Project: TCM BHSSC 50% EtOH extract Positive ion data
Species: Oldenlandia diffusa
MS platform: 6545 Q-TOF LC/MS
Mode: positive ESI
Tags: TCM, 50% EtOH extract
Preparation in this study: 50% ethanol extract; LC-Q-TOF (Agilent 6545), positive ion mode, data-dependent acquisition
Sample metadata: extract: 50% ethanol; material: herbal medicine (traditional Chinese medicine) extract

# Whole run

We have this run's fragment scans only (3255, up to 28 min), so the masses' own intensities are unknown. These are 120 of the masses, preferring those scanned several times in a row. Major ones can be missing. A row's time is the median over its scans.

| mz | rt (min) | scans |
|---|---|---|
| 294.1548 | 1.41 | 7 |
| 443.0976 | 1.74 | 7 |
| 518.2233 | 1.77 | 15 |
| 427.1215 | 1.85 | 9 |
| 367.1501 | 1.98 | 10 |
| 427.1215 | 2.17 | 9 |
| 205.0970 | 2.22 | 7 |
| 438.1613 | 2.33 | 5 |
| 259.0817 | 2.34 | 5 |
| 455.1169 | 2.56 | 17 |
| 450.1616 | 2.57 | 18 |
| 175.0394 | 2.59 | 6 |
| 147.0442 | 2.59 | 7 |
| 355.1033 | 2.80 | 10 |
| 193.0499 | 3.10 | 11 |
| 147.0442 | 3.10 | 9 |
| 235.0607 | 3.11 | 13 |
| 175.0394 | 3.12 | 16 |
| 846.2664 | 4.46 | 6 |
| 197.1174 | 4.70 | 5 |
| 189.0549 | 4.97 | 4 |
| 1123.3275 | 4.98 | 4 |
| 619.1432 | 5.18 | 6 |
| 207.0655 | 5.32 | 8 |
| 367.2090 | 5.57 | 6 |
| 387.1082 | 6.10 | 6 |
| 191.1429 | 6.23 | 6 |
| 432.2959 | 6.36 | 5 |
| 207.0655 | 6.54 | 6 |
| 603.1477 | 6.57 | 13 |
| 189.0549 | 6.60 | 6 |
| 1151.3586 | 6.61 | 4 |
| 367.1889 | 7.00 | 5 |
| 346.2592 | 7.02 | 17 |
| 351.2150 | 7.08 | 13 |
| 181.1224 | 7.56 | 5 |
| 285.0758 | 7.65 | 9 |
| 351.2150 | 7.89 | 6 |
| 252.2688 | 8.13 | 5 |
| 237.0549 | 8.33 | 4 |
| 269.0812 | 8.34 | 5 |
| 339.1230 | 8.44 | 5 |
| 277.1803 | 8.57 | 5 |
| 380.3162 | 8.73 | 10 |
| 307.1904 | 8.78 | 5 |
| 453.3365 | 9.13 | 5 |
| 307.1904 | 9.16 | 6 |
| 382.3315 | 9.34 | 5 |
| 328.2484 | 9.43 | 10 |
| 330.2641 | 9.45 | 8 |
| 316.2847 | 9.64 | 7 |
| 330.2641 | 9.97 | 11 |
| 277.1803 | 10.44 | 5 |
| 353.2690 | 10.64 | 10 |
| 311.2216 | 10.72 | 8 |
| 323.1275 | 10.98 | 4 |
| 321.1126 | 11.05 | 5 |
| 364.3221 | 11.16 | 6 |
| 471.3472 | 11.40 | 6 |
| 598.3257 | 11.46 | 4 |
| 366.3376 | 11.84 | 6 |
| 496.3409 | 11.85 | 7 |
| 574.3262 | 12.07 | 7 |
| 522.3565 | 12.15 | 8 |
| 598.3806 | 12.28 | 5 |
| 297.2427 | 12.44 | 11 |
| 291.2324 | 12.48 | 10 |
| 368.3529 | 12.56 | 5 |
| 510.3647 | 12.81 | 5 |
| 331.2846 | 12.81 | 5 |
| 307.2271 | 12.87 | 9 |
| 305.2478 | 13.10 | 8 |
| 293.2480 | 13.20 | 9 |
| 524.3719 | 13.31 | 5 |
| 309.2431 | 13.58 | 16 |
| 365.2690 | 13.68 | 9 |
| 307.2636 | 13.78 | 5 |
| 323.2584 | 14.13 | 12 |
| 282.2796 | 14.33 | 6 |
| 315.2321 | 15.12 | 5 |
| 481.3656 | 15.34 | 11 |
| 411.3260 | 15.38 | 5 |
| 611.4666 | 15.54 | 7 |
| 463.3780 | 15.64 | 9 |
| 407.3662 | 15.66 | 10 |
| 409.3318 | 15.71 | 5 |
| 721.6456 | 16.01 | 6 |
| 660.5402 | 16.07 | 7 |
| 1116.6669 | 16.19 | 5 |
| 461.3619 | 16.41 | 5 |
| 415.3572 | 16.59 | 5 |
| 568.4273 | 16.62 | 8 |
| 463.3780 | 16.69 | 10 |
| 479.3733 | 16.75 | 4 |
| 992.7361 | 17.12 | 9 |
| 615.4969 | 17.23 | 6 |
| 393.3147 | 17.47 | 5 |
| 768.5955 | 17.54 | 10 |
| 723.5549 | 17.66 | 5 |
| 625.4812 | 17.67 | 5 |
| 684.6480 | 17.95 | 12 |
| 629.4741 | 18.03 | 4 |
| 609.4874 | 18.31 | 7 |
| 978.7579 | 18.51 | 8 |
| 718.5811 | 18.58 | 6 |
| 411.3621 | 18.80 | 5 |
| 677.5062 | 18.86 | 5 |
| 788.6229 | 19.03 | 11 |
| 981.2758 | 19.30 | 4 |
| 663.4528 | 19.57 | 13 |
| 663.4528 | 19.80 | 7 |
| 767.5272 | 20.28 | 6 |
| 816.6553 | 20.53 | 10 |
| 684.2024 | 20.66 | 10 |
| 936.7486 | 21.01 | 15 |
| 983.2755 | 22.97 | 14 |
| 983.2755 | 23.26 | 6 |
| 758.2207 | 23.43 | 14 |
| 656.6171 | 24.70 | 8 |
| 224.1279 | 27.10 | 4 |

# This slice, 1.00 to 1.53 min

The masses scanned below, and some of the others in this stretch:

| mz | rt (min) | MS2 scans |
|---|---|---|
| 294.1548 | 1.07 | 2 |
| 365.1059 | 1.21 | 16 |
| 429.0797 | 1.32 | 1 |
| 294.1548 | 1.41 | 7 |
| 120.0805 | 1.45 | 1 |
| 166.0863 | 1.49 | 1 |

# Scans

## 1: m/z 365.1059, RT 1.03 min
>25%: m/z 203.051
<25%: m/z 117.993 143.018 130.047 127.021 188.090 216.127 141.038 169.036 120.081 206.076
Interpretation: C12H22NaO11+; most likely C12H22O11 as [M+Na]+. No structure assigned. (p = 0.75). Likely class: Organooxygen compounds.
Peak formulas, by exact mass: 203.051: C6H12NaO6+; 141.038: C3H9O6+

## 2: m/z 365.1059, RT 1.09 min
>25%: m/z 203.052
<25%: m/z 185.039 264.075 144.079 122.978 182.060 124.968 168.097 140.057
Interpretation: C12H22NaO11+; most likely C12H22O11 as [M+Na]+. No structure assigned. (p = 0.85). Likely class: Organooxygen compounds.
Peak formulas, by exact mass: 203.052: C6H12NaO6+

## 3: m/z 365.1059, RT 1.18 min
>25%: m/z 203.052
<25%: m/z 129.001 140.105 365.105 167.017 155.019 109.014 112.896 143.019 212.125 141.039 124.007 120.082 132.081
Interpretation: Ion formula C12H22NaO11+; adduct and structure open. (p = 0.95). Likely class: Organooxygen compounds.
Peak formulas, by exact mass: 365.105: C12H22NaO11+ precursor; 203.052: C6H12NaO6+; 167.017: C4H7O7+; 141.039: C3H9O6+

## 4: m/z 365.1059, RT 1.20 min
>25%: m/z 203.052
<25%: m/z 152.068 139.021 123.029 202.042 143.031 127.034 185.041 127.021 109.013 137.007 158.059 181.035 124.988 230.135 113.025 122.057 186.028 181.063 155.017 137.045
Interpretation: C12H22NaO11+; most likely C12H22O11 as [M+Na]+. No structure assigned. (p = 0.78). Likely class: Organooxygen compounds.
Peak formulas, by exact mass: 203.052: C6H12NaO6+; 185.041: C6H10NaO5+; 143.031: C4H8NaO4+; 137.007: C3H5O6+; 123.029: C3H7O5+; 109.013: C2H5O5+

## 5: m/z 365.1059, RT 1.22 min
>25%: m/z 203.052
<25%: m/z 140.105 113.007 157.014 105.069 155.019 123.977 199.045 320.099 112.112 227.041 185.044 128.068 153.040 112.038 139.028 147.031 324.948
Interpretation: Ion formula C12H22NaO11+; adduct and structure open. (p = 0.99). Likely class: Organooxygen compounds.
Peak formulas, by exact mass: 203.052: C6H12NaO6+; 185.044: C8H9O5+; 157.014: C6H5O5+; 105.069: C8H9+

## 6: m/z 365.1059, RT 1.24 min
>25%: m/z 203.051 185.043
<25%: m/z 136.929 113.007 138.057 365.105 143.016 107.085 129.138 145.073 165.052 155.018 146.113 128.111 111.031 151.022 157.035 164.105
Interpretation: C12H22NaO11+; most likely C12H22O11 as [M+Na]+. No structure assigned. (p = 0.87).
Peak formulas, by exact mass: 365.105: C12H22NaO11+ precursor; 203.051: C6H12NaO6+; 185.043: C8H9O5+; 165.052: C7H10NaO3+; 151.022: C4H7O6+; 107.085: C8H11+

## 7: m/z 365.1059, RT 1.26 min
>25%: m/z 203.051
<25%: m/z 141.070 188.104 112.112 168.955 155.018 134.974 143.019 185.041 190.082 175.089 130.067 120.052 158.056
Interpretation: C12H22NaO11+; most likely C12H22O11 as [M+Na]+. No structure assigned. (p = 0.87). Likely class: Organooxygen compounds.
Peak formulas, by exact mass: 203.051: C6H12NaO6+; 185.041: C6H10NaO5+; 141.070: C11H9+

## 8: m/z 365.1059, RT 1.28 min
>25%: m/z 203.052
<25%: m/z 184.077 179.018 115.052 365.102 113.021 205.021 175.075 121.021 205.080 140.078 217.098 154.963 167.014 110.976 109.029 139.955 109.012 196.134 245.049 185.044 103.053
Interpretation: Ion formula C12H22NaO11+; adduct and structure open. (p = 0.91). Likely class: Organooxygen compounds.
Peak formulas, by exact mass: 365.102: C12H22NaO11+ precursor; 245.049: C6H13O10+; 203.052: C6H12NaO6+; 185.044: C8H9O5+; 179.018: C5H7O7+; 175.075: C11H11O2+; 113.021: C3H6NaO3+; 109.029: C6H5O2+; 109.012: C2H5O5+

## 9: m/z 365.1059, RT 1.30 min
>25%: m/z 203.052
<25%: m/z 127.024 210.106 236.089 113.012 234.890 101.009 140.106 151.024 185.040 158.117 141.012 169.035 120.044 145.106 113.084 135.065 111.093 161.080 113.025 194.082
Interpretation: C12H22NaO11+; most likely C12H22O11 as [M+Na]+. No structure assigned. A better scan would help confirm this. (p = 0.81).
Peak formulas, by exact mass: 203.052: C6H12NaO6+; 169.035: C4H9O7+; 161.080: C7H13O4+; 151.024: C4H7O6+; 135.065: C5H11O4+

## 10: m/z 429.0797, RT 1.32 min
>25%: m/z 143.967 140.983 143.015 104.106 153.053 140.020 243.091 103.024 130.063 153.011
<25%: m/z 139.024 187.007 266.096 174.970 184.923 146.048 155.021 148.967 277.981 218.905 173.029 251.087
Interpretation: Best ion formula, uncertain: C16H22KO11+. Another ion of the same compound would help confirm this. Much of the strong signal is not assigned to this ion.

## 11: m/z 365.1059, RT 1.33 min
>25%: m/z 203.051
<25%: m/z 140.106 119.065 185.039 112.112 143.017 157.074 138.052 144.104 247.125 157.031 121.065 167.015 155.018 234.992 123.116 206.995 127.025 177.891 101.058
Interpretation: C12H22NaO11+; most likely C12H22O11 as [M+Na]+. No structure assigned. (p = 0.81). Likely class: Organooxygen compounds.
Peak formulas, by exact mass: 203.051: C6H12NaO6+; 123.116: C9H15+; 121.065: C8H9O+

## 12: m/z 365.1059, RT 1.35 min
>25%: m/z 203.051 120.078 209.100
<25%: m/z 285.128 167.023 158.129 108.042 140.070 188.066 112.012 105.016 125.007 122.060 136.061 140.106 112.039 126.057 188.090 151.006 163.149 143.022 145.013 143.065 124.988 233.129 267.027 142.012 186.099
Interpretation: Ion formula C12H22NaO11+; adduct and structure open. A better scan would help confirm this. Much of the strong signal is not assigned to this ion.

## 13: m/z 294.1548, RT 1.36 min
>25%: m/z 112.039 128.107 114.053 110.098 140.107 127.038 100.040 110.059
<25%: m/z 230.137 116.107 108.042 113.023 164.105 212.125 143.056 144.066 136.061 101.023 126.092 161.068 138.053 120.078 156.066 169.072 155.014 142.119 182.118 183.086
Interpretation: Mass differences fit CH2O2 + H2O to 230.137. Fragments with one fitting formula: 140.107 C8H14NO+, 128.107 C7H14NO+, 116.107 C6H14NO+, 101.023 C4H5O3+, 100.040 C4H6NO2+.

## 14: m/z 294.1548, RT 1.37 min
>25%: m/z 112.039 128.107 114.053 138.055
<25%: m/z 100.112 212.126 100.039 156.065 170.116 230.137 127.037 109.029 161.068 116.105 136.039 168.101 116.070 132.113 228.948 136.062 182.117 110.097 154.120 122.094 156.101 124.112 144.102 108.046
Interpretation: Best ion formula, uncertain: C12H24NO7+. The call may need more than this one scan. (p = 0.56).
Peak formulas, by exact mass: 230.137: C11H20NO4+ (loss of CH2O2 + H2O); 212.126: C11H18NO3+; 182.117: C10H16NO2+; 170.116: C9H16NO2+; 168.101: C9H14NO2+; 156.101: C8H14NO2+; 156.065: C7H10NO3+; 144.102: C7H14NO2+; 138.055: C7H8NO2+; 136.039: C7H6NO2+; 128.107: C7H14NO+; 124.112: C8H14N+; 116.070: C5H10NO2+; 112.039: C5H6NO2+; 110.097: C7H12N+; 109.029: C6H5O2+; 100.112: C6H14N+; 100.039: C4H6NO2+

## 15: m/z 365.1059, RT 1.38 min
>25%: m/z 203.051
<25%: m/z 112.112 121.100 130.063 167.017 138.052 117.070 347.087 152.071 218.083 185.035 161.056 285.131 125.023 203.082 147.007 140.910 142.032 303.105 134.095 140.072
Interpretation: C12H22NaO11+; most likely C12H22O11 as [M+Na]+. No structure assigned. (p = 0.87). Likely class: Organooxygen compounds.
Peak formulas, by exact mass: 303.105: C11H20NaO8+ (loss of CH2O3); 203.051: C6H12NaO6+; 167.017: C4H7O7+; 125.023: C6H5O3+; 117.070: C9H9+

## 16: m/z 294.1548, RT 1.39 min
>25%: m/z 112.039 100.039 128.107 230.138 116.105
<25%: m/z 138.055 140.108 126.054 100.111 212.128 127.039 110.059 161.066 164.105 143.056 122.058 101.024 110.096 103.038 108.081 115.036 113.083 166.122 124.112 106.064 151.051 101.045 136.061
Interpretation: Tentative formulas, best first: C12H24NO7+, score 0.60. Under C12H24NO7+: fragments: 230.138 C11H20NO4+, 212.128 C11H18NO3+, 166.122 C10H16NO+, 127.039 C6H7O3+, 103.038 C4H7O3+, 101.024 C4H5O3+. Mass differences fit CH2O2 + H2O to 230.138.

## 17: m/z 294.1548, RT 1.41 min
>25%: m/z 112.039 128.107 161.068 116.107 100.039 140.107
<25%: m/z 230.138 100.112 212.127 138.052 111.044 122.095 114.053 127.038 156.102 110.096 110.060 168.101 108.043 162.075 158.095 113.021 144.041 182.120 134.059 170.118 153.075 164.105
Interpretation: Tentative formulas, best first: C12H24NO7+, score 0.83. Under C12H24NO7+: assigned product ions: 230.138 C11H20NO4+, 212.127 C11H18NO3+, 170.118 C9H16NO2+, 168.101 C9H14NO2+, 162.075 C6H12NO4+, 156.102 C8H14NO2+, 153.075 C5H13O5+, 127.038 C6H7O3+, 111.044 C6H7O2+. Mass differences fit CH2O2 + H2O to 230.138.

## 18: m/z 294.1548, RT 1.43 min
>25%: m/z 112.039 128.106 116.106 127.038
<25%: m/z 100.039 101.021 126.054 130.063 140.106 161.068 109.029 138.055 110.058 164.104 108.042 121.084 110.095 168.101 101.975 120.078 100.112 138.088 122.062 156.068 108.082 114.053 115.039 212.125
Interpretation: Tentative formulas, best first: C12H24NO7+, score 0.47. Fragments with one fitting formula: 115.039 C5H7O3+, 110.095 C7H12N+, 100.112 C6H14N+, 100.039 C4H6NO2+.

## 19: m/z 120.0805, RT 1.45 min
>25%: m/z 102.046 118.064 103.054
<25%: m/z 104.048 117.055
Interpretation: Ion formula C8H10N+; adduct and structure open. (p = 1.00).
Peak formulas, by exact mass: 103.054: C8H7+ (loss of NH3); 102.046: C8H6+•

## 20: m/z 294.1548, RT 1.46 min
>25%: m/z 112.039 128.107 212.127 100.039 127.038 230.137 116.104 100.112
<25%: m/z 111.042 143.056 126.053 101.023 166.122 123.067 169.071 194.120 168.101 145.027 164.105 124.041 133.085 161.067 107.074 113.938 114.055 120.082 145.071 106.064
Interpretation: Tentative formulas, best first: C12H24NO7+, score 0.51. Under C12H24NO7+: assigned product ions: 230.137 C11H20NO4+, 212.127 C11H18NO3+, 169.071 C5H13O6+, 168.101 C9H14NO2+, 166.122 C10H16NO+, 133.085 C6H13O3+, 127.038 C6H7O3+, 101.023 C4H5O3+. Mass differences fit CH2O2 + H2O to 230.137.

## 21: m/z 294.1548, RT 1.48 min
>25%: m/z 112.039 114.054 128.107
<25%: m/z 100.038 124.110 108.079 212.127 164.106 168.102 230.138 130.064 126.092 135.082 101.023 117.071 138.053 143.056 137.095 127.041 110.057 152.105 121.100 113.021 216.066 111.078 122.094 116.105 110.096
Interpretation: Tentative formulas, best first: C12H24NO7+, score 0.57. Under C12H24NO7+: assigned product ions: 230.138 C11H20NO4+, 212.127 C11H18NO3+, 168.102 C9H14NO2+, 164.106 C10H14NO+, 152.105 C9H14NO+, 137.095 C9H13O+, 101.023 C4H5O3+. Mass differences fit CH2O2 + H2O to 230.138.

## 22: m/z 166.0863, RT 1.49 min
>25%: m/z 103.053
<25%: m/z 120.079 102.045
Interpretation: [M+H]+ of C9H11NO2; best candidate, uncertain: Phenylalanine, NC(Cc1ccccc1)C(=O)O. (p = 0.66).
Structure candidates for C9H11NO2 [M+H]+, most likely first: 0.66 Phenylalanine, NC(Cc1ccccc1)C(=O)O; 0.34 something else
Peak formulas, by exact mass: 120.079: C8H10N+ (loss of CH2O2); 103.053: C8H7+ (loss of CH5NO2); 102.045: C8H6+•

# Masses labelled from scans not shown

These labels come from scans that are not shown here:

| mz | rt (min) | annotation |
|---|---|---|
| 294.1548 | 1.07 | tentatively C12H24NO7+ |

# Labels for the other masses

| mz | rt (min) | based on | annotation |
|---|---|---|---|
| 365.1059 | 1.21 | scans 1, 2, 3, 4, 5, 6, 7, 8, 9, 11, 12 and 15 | probably C12H22O11 [M+Na]+ |
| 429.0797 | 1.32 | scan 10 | tentatively C16H22KO11+ (the spectrum may be mixed) |
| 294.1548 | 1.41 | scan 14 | tentatively C12H24NO7+ |
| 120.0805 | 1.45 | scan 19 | C8H10N+ |
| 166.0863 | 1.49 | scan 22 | tentatively Phenylalanine, C9H11NO2 [M+H]+ |